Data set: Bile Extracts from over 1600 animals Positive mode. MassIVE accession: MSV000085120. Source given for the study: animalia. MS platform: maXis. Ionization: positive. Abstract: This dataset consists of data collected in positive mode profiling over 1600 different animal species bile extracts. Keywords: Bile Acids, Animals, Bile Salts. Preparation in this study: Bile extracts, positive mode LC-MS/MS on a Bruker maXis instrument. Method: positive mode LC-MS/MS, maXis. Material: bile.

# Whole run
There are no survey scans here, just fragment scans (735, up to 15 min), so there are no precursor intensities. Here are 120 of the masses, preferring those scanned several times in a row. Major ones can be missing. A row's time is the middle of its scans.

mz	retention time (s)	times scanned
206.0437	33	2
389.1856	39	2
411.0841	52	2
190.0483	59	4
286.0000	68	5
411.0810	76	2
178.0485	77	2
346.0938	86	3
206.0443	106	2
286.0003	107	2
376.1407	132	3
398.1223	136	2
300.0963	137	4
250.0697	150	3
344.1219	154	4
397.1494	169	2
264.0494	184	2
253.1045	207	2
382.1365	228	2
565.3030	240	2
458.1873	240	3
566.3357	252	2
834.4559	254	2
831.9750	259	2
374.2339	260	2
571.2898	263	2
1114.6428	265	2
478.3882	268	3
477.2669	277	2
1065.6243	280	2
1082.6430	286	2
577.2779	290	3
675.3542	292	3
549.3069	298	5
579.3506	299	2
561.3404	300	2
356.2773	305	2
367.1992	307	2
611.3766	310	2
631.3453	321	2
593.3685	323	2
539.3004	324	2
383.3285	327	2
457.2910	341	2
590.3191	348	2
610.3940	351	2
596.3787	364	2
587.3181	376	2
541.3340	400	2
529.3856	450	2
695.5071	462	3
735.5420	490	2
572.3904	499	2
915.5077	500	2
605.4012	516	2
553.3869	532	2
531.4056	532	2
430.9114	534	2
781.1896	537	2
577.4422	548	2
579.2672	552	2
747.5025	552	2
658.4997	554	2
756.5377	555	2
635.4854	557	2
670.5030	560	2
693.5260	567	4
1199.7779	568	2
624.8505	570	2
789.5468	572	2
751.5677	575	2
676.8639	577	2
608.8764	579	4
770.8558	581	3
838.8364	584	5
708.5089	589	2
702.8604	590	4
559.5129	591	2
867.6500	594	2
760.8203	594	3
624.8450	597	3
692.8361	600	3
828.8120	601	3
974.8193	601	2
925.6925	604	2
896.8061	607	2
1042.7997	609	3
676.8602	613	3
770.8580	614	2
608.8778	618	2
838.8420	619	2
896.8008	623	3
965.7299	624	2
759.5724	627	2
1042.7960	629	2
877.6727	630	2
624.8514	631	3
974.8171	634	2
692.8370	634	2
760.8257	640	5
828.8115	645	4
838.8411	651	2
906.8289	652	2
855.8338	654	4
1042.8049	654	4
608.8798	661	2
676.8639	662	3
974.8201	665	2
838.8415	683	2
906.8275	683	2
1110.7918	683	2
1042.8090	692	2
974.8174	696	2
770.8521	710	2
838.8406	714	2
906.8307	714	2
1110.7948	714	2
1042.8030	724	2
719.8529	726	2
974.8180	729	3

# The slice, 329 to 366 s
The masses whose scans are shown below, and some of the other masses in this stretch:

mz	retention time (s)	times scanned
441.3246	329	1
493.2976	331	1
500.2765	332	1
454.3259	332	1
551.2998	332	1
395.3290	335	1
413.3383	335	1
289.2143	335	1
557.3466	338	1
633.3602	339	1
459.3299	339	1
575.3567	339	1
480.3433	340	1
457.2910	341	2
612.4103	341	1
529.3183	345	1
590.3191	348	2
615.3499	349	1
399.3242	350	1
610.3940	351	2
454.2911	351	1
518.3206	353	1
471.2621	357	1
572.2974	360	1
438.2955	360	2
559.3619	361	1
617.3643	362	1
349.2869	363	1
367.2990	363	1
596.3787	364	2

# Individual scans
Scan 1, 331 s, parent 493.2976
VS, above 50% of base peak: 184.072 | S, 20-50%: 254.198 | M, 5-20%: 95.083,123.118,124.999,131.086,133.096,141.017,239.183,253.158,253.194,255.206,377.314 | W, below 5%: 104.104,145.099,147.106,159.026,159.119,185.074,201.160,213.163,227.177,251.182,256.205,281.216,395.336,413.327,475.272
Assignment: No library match. Formula: undetermined. By mass alone: 133.096 C5H13N2O2+, 131.086 C10H11+, 123.118 C9H15+.

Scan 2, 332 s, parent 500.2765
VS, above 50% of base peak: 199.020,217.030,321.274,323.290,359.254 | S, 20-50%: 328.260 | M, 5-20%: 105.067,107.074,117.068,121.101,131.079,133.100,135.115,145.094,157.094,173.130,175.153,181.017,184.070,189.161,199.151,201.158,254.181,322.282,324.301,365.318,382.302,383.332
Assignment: Composition C25H43NO7P+; not identified further. This scan alone may not settle the call.

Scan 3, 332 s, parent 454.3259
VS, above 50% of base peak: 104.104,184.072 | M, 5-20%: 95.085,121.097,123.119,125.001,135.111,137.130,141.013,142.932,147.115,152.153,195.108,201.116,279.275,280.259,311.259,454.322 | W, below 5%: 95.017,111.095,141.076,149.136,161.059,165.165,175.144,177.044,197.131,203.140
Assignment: A weak lead: LPC O-14:0, C22H48NO6P, [M+H]+. (p = 0.56).
Assigned peaks: 311.259: C19H35O3+ | 184.072: C5H15NO4P+ | 161.059: C10H9O2+ | 125.001: C2H6O4P+ | 95.085: C7H11+

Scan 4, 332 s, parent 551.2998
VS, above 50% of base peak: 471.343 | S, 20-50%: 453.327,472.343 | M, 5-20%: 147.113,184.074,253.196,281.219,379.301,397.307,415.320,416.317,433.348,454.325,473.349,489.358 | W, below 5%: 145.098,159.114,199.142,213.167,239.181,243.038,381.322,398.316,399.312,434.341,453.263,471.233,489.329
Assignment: Best ion formula, uncertain: C28H48NaO7S+. (p = 0.53). Likely class: Steroids and steroid derivatives.
Assigned peaks: 471.343: C28H48NaO4+ (loss of SO3) | 399.312: C23H43O5+ (loss of C5H5NaO2S) | 213.167: C13H25S+

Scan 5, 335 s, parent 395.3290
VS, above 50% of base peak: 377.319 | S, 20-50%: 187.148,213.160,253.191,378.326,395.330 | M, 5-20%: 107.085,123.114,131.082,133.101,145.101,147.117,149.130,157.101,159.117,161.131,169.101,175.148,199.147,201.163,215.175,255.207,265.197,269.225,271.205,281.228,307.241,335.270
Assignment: Best ion formula, uncertain: C28H43O+. (p = 0.84). Likely class: Steroids and steroid derivatives.
Assigned peaks: 395.330: precursor | 377.319: C28H41+ (loss of H2O) | 335.270: C25H35+ (loss of C3H8O) | 307.241: C23H31+ (loss of C5H12O) | 281.228: C21H29+ (loss of C7H14O) | 271.205: C19H27O+ (loss of C9H16) | 269.225: C20H29+ (loss of C8H14O) | 265.197: C20H25+ (loss of C8H18O) | 201.163: C15H21+ (loss of C13H22O) | 199.147: C15H19+ (loss of C13H24O) | 187.148: C14H19+ | 175.148: C13H19+ | 169.101: C13H13+ | 161.131: C12H17+ | 159.117: C12H15+ | 157.101: C12H13+ | 147.117: C11H15+ | 145.101: C11H13+ | 133.101: C10H13+ | 107.085: C8H11+

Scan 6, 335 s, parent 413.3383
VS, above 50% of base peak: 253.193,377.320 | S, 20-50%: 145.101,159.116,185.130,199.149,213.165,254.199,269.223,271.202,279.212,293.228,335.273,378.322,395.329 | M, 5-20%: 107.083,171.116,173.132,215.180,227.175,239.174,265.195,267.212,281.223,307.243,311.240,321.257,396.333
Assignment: Best ion formula, uncertain: C28H45O2+. (p = 0.84). Likely class: Steroids and steroid derivatives.
Assigned peaks: 395.329: C28H43O+ (loss of H2O) | 377.320: C28H41+ (loss of 2 H2O) | 335.273: C25H35+ | 281.223: C21H29+ (loss of C7H16O2) | 267.212: C20H27+ (loss of C8H18O2) | 253.193: C19H25+ (loss of C9H20O2) | 215.180: C16H23+ (loss of C12H22O2) | 213.165: C16H21+ | 199.149: C15H19+ | 173.132: C13H17+ | 171.116: C13H15+ | 159.116: C12H15+ | 145.101: C11H13+
Chance of each structure for C28H44O2 [M+H]+: 1alpha-hydroxyvitamin D2, C=C1C(=CC=C2CCCC3(C)C2CCC3C(C)C=CC(C)C(C)C)CC(O)CC1O 0.34 | none of these 0.66

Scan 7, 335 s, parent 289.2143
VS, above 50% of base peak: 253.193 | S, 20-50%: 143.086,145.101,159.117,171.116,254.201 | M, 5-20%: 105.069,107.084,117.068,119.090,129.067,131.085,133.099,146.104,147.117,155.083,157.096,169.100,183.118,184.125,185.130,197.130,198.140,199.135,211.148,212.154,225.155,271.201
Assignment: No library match. Tentative formulas, best first: C19H29O2+, score 0.89. Top candidate: [M+H]+ of C19H28O2. If C19H29O2+: fragment formulas: 253.193 C19H25+, 211.148 C16H19+, 171.116 C13H15+, 159.117 C12H15+, 147.117 C11H15+, 145.101 C11H13+, 143.086 C11H11+, 131.085 C10H11+, 107.084 C8H11+, 105.069 C8H9+. Neutral losses: 2 H2O to 253.193.

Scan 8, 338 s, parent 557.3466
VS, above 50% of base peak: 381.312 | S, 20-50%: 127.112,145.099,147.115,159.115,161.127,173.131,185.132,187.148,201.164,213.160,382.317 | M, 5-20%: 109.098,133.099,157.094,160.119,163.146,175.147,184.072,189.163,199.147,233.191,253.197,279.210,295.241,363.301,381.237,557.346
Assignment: Best ion formula, uncertain: C33H49O7+. (p = 0.65).
Assigned peaks: 557.346: precursor | 381.312: C27H41O+ (loss of C6H8O6) | 363.301: C27H39+ (loss of C6H10O7) | 295.241: C22H31+ | 279.210: C21H27+ | 233.191: C16H25O+ | 201.164: C15H21+ | 199.147: C15H19+ | 189.163: C14H21+ | 187.148: C14H19+ | 185.132: C14H17+ | 175.147: C13H19+ | 173.131: C13H17+ | 159.115: C12H15+ | 147.115: C11H15+ | 127.112: C8H15O+

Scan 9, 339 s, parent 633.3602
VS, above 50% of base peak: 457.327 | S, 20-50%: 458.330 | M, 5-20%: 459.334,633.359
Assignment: Composition C33H54NaO10+; not identified further. This ion alone may not settle the call. (p = 0.94).
Assigned peaks: 633.359: precursor | 457.327: C27H46NaO4+ (loss of C6H8O6)

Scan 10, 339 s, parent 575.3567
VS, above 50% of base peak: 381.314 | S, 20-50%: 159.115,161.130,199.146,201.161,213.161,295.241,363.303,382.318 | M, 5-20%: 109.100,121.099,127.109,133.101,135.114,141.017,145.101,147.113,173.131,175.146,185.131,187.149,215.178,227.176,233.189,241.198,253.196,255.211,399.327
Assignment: Best ion formula, uncertain: C33H51O8+. This scan alone may not settle the call. (p = 0.87).
Assigned peaks: 399.327: C27H43O2+ (loss of C6H8O6) | 381.314: C27H41O+ (loss of C6H10O7) | 363.303: C27H39+ | 295.241: C22H31+ | 255.211: C19H27+ | 253.196: C19H25+ | 233.189: C16H25O+ | 215.178: C16H23+ | 187.149: C14H19+ | 185.131: C14H17+ | 175.146: C13H19+ | 173.131: C13H17+ | 159.115: C12H15+ | 145.101: C11H13+ | 141.017: C6H5O4+ | 133.101: C10H13+ | 109.100: C8H13+

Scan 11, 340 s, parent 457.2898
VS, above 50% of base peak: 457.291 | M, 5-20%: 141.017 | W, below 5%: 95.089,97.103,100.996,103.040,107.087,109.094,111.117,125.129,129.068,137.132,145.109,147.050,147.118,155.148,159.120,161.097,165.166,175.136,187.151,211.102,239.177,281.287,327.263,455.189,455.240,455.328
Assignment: Best ion formula, uncertain: C28H41O5+. This scan alone may not settle the call.

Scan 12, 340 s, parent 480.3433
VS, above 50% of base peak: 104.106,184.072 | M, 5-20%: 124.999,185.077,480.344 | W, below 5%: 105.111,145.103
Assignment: Composition C24H51NO6P+; not identified further. (p = 1.00). Likely class: Glycerophospholipids.
Assigned peaks: 480.344: precursor | 184.072: C5H15NO4P+ | 124.999: C2H6O4P+ | 104.106: C5H14NO+

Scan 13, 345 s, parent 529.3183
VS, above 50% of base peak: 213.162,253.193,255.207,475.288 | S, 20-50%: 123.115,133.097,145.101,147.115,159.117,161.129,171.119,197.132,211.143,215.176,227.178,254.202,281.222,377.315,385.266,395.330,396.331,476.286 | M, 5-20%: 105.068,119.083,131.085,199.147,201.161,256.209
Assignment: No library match. Formula: undetermined. Neutral losses: 3 H2O to 475.288. By mass alone: 159.117 C12H15+.

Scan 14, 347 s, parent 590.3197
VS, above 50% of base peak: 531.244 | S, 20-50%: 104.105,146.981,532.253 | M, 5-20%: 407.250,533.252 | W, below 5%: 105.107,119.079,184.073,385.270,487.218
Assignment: A weak lead: LPC 22:6, C30H50NO7P, [M+Na]+. (p = 0.62).
Assigned peaks: 531.244: C27H41NaO7P+ (loss of C3H9N) | 487.218: C25H37NaO6P+ (loss of C5H13NO) | 146.981: C2H5NaO4P+

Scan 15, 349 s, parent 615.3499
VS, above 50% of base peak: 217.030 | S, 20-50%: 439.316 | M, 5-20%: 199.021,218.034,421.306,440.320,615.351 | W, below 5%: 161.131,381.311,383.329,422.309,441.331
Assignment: Ion C33H52NaO9+, likely [M+Na]+ of C33H52O9; structure open. (p = 0.92).
Assigned peaks: 615.351: precursor | 439.316: C27H44NaO3+ (loss of C6H8O6) | 217.030: C6H10NaO7+ | 199.021: C6H8NaO6+

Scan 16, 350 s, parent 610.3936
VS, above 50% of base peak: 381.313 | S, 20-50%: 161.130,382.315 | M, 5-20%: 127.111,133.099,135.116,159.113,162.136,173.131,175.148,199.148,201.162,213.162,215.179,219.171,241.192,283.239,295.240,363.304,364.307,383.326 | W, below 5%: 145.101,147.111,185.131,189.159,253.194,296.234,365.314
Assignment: Elutes with scan 15, and together they fit one molecule, C33H52O9, as [M+Na]+ there and [M+NH4]+ here. So this ion is probably C33H56NO9+.
Assigned peaks: 381.313: C27H41O+ | 295.240: C22H31+ | 283.239: C21H31+ | 253.194: C19H25+ | 241.192: C18H25+ | 215.179: C16H23+ | 213.162: C16H21+ | 201.162: C15H21+ | 199.148: C15H19+ | 185.131: C14H17+ | 175.148: C13H19+ | 173.131: C13H17+ | 145.101: C11H13+ | 135.116: C10H15+ | 127.111: C8H15O+

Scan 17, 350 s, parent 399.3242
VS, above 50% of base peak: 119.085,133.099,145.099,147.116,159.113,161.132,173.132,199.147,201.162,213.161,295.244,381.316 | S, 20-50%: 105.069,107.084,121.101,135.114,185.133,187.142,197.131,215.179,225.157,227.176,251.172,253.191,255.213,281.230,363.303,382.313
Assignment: Best ion formula, uncertain: C27H43O2+. (p = 0.61).
Assigned peaks: 381.316: C27H41O+ (loss of H2O) | 363.303: C27H39+ (loss of 2 H2O) | 295.244: C22H31+ (loss of C5H12O2) | 215.179: C16H23+ (loss of C11H20O2) | 201.162: C15H21+ (loss of C12H22O2) | 199.147: C15H19+ | 197.131: C15H17+ | 185.133: C14H17+ | 173.132: C13H17+ | 161.132: C12H17+ | 147.116: C11H15+ | 121.101: C9H13+ | 119.085: C9H11+ | 105.069: C8H9+

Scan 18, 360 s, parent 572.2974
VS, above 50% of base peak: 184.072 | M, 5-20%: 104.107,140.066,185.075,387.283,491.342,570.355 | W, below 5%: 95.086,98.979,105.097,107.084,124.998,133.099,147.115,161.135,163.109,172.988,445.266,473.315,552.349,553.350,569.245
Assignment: A weak lead: LPS 22:5, C28H46NO9P, [M+H]+. This scan alone may not settle the call. (p = 0.60).
Assigned peaks: 184.072: C5H15NO4P+ | 104.107: C5H14NO+ | 95.086: C7H11+

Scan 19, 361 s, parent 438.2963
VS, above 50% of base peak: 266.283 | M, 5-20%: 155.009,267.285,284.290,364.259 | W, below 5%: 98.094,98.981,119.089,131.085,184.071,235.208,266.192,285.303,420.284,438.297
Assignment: C21H44NO6P, [M+H]+: LPE O-16:1 or an isomer (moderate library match). Double-bond position and branching are not determined. Compound class: ether lysophosphatidylethanolamine.
Assigned peaks: 438.297: precursor | 420.284: C21H43NO5P+ (loss of H2O) | 364.259: C18H39NO4P+ (loss of C3H6O2) | 266.283: C18H36N+ (loss of C3H9O6P) | 155.009: C3H8O5P+

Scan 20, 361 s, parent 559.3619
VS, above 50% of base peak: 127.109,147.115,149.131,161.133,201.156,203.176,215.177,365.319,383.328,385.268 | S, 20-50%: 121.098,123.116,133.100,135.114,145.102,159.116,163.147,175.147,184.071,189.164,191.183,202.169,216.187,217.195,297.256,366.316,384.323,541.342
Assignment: Composition C33H51O7+; not identified further. (p = 0.95).
Assigned peaks: 383.328: C27H43O+ (loss of C6H8O6) | 365.319: C27H41+ (loss of C6H10O7) | 297.256: C22H33+ | 217.195: C16H25+ | 189.164: C14H21+ | 175.147: C13H19+ | 163.147: C12H19+ | 161.133: C12H17+ | 159.116: C12H15+ | 149.131: C11H17+ | 147.115: C11H15+ | 145.102: C11H13+ | 133.100: C10H13+ | 123.116: C9H15+

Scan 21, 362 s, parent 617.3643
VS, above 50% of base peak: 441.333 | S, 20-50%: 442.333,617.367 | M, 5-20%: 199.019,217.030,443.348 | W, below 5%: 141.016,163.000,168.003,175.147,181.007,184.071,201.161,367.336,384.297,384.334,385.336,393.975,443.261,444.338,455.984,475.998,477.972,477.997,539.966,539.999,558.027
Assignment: Ion C33H54NaO9+, likely [M+Na]+ of C33H54O9; structure open. (p = 0.78).
Assigned peaks: 617.367: precursor | 441.333: C27H46NaO3+ (loss of C6H8O6)

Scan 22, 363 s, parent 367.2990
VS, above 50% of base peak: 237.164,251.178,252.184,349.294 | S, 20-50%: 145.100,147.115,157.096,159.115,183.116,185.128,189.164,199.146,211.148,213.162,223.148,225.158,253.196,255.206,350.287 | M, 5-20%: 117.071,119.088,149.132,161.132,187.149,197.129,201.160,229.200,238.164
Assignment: Best ion formula, uncertain: C26H39O+. (p = 0.53).
Assigned peaks: 253.196: C19H25+ (loss of C7H14O) | 251.178: C19H23+ (loss of C7H16O) | 237.164: C18H21+ (loss of C8H18O) | 223.148: C17H19+ (loss of C9H20O) | 213.162: C16H21+ (loss of C10H18O) | 211.148: C16H19+ (loss of C10H20O) | 199.146: C15H19+ (loss of C11H20O) | 189.164: C14H21+ (loss of C12H18O) | 187.149: C14H19+ (loss of C12H20O) | 183.116: C14H15+ (loss of C12H24O) | 161.132: C12H17+ | 159.115: C12H15+ | 149.132: C11H17+ | 145.100: C11H13+

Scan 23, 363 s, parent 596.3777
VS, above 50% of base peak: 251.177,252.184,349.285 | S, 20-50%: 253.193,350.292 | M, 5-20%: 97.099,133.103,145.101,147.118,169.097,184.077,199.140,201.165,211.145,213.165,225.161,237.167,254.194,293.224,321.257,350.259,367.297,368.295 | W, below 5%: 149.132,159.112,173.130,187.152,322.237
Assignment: Best ion formula, uncertain: C32H54NO9+. (p = 0.55).
Assigned peaks: 368.295: C25H38NO+ | 367.297: C26H39O+ | 350.292: C18H40NO5+ | 322.237: C19H32NO3+ | 321.257: C24H33+ | 293.224: C22H29+ | 253.193: C19H25+ | 251.177: C19H23+ | 237.167: C11H25O5+ | 213.165: C16H21+ | 201.165: C15H21+ | 184.077: C12H10NO+ | 149.132: C11H17+ | 147.118: C11H15+ | 145.101: C11H13+

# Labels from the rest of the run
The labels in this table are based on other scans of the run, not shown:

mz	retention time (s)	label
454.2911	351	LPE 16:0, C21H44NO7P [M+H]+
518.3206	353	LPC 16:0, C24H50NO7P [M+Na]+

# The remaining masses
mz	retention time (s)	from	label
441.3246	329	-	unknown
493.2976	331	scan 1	unknown
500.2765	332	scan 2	probably C25H43NO7P+
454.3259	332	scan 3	tentatively LPC O-14:0, C22H48NO6P [M+H]+
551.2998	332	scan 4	tentatively C28H48NaO7S+
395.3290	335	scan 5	tentatively C28H43O+
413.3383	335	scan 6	tentatively C28H45O2+
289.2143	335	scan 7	unknown
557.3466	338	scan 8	tentatively C33H49O7+
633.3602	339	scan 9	probably C33H54NaO10+
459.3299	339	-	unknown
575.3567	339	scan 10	tentatively C33H51O8+
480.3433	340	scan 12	C24H51NO6P+
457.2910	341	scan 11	tentatively C28H41O5+
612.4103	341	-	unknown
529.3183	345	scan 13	unknown
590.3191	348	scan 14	tentatively LPC 22:6, C30H50NO7P [M+Na]+
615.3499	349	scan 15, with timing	probably [M+Na]+ of the molecule that gives 610.3940 (C33H52O9)
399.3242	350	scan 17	tentatively C27H43O2+
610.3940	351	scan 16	probably C33H52O9 [M+NH4]+
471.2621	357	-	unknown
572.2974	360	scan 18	tentatively LPS 22:5, C28H46NO9P [M+H]+
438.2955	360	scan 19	tentatively LPE O-16:1 or an isomer, C21H44NO6P [M+H]+
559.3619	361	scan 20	C33H51O7+
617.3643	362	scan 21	probably C33H54O9 [M+Na]+
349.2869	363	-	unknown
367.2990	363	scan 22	tentatively C26H39O+
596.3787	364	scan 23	tentatively C32H54NO9+

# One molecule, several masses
- At 351 s, 2 masses probably come from one molecule, C33H52O9: 610.3940 [M+NH4]+ and 615.3499 [M+Na]+.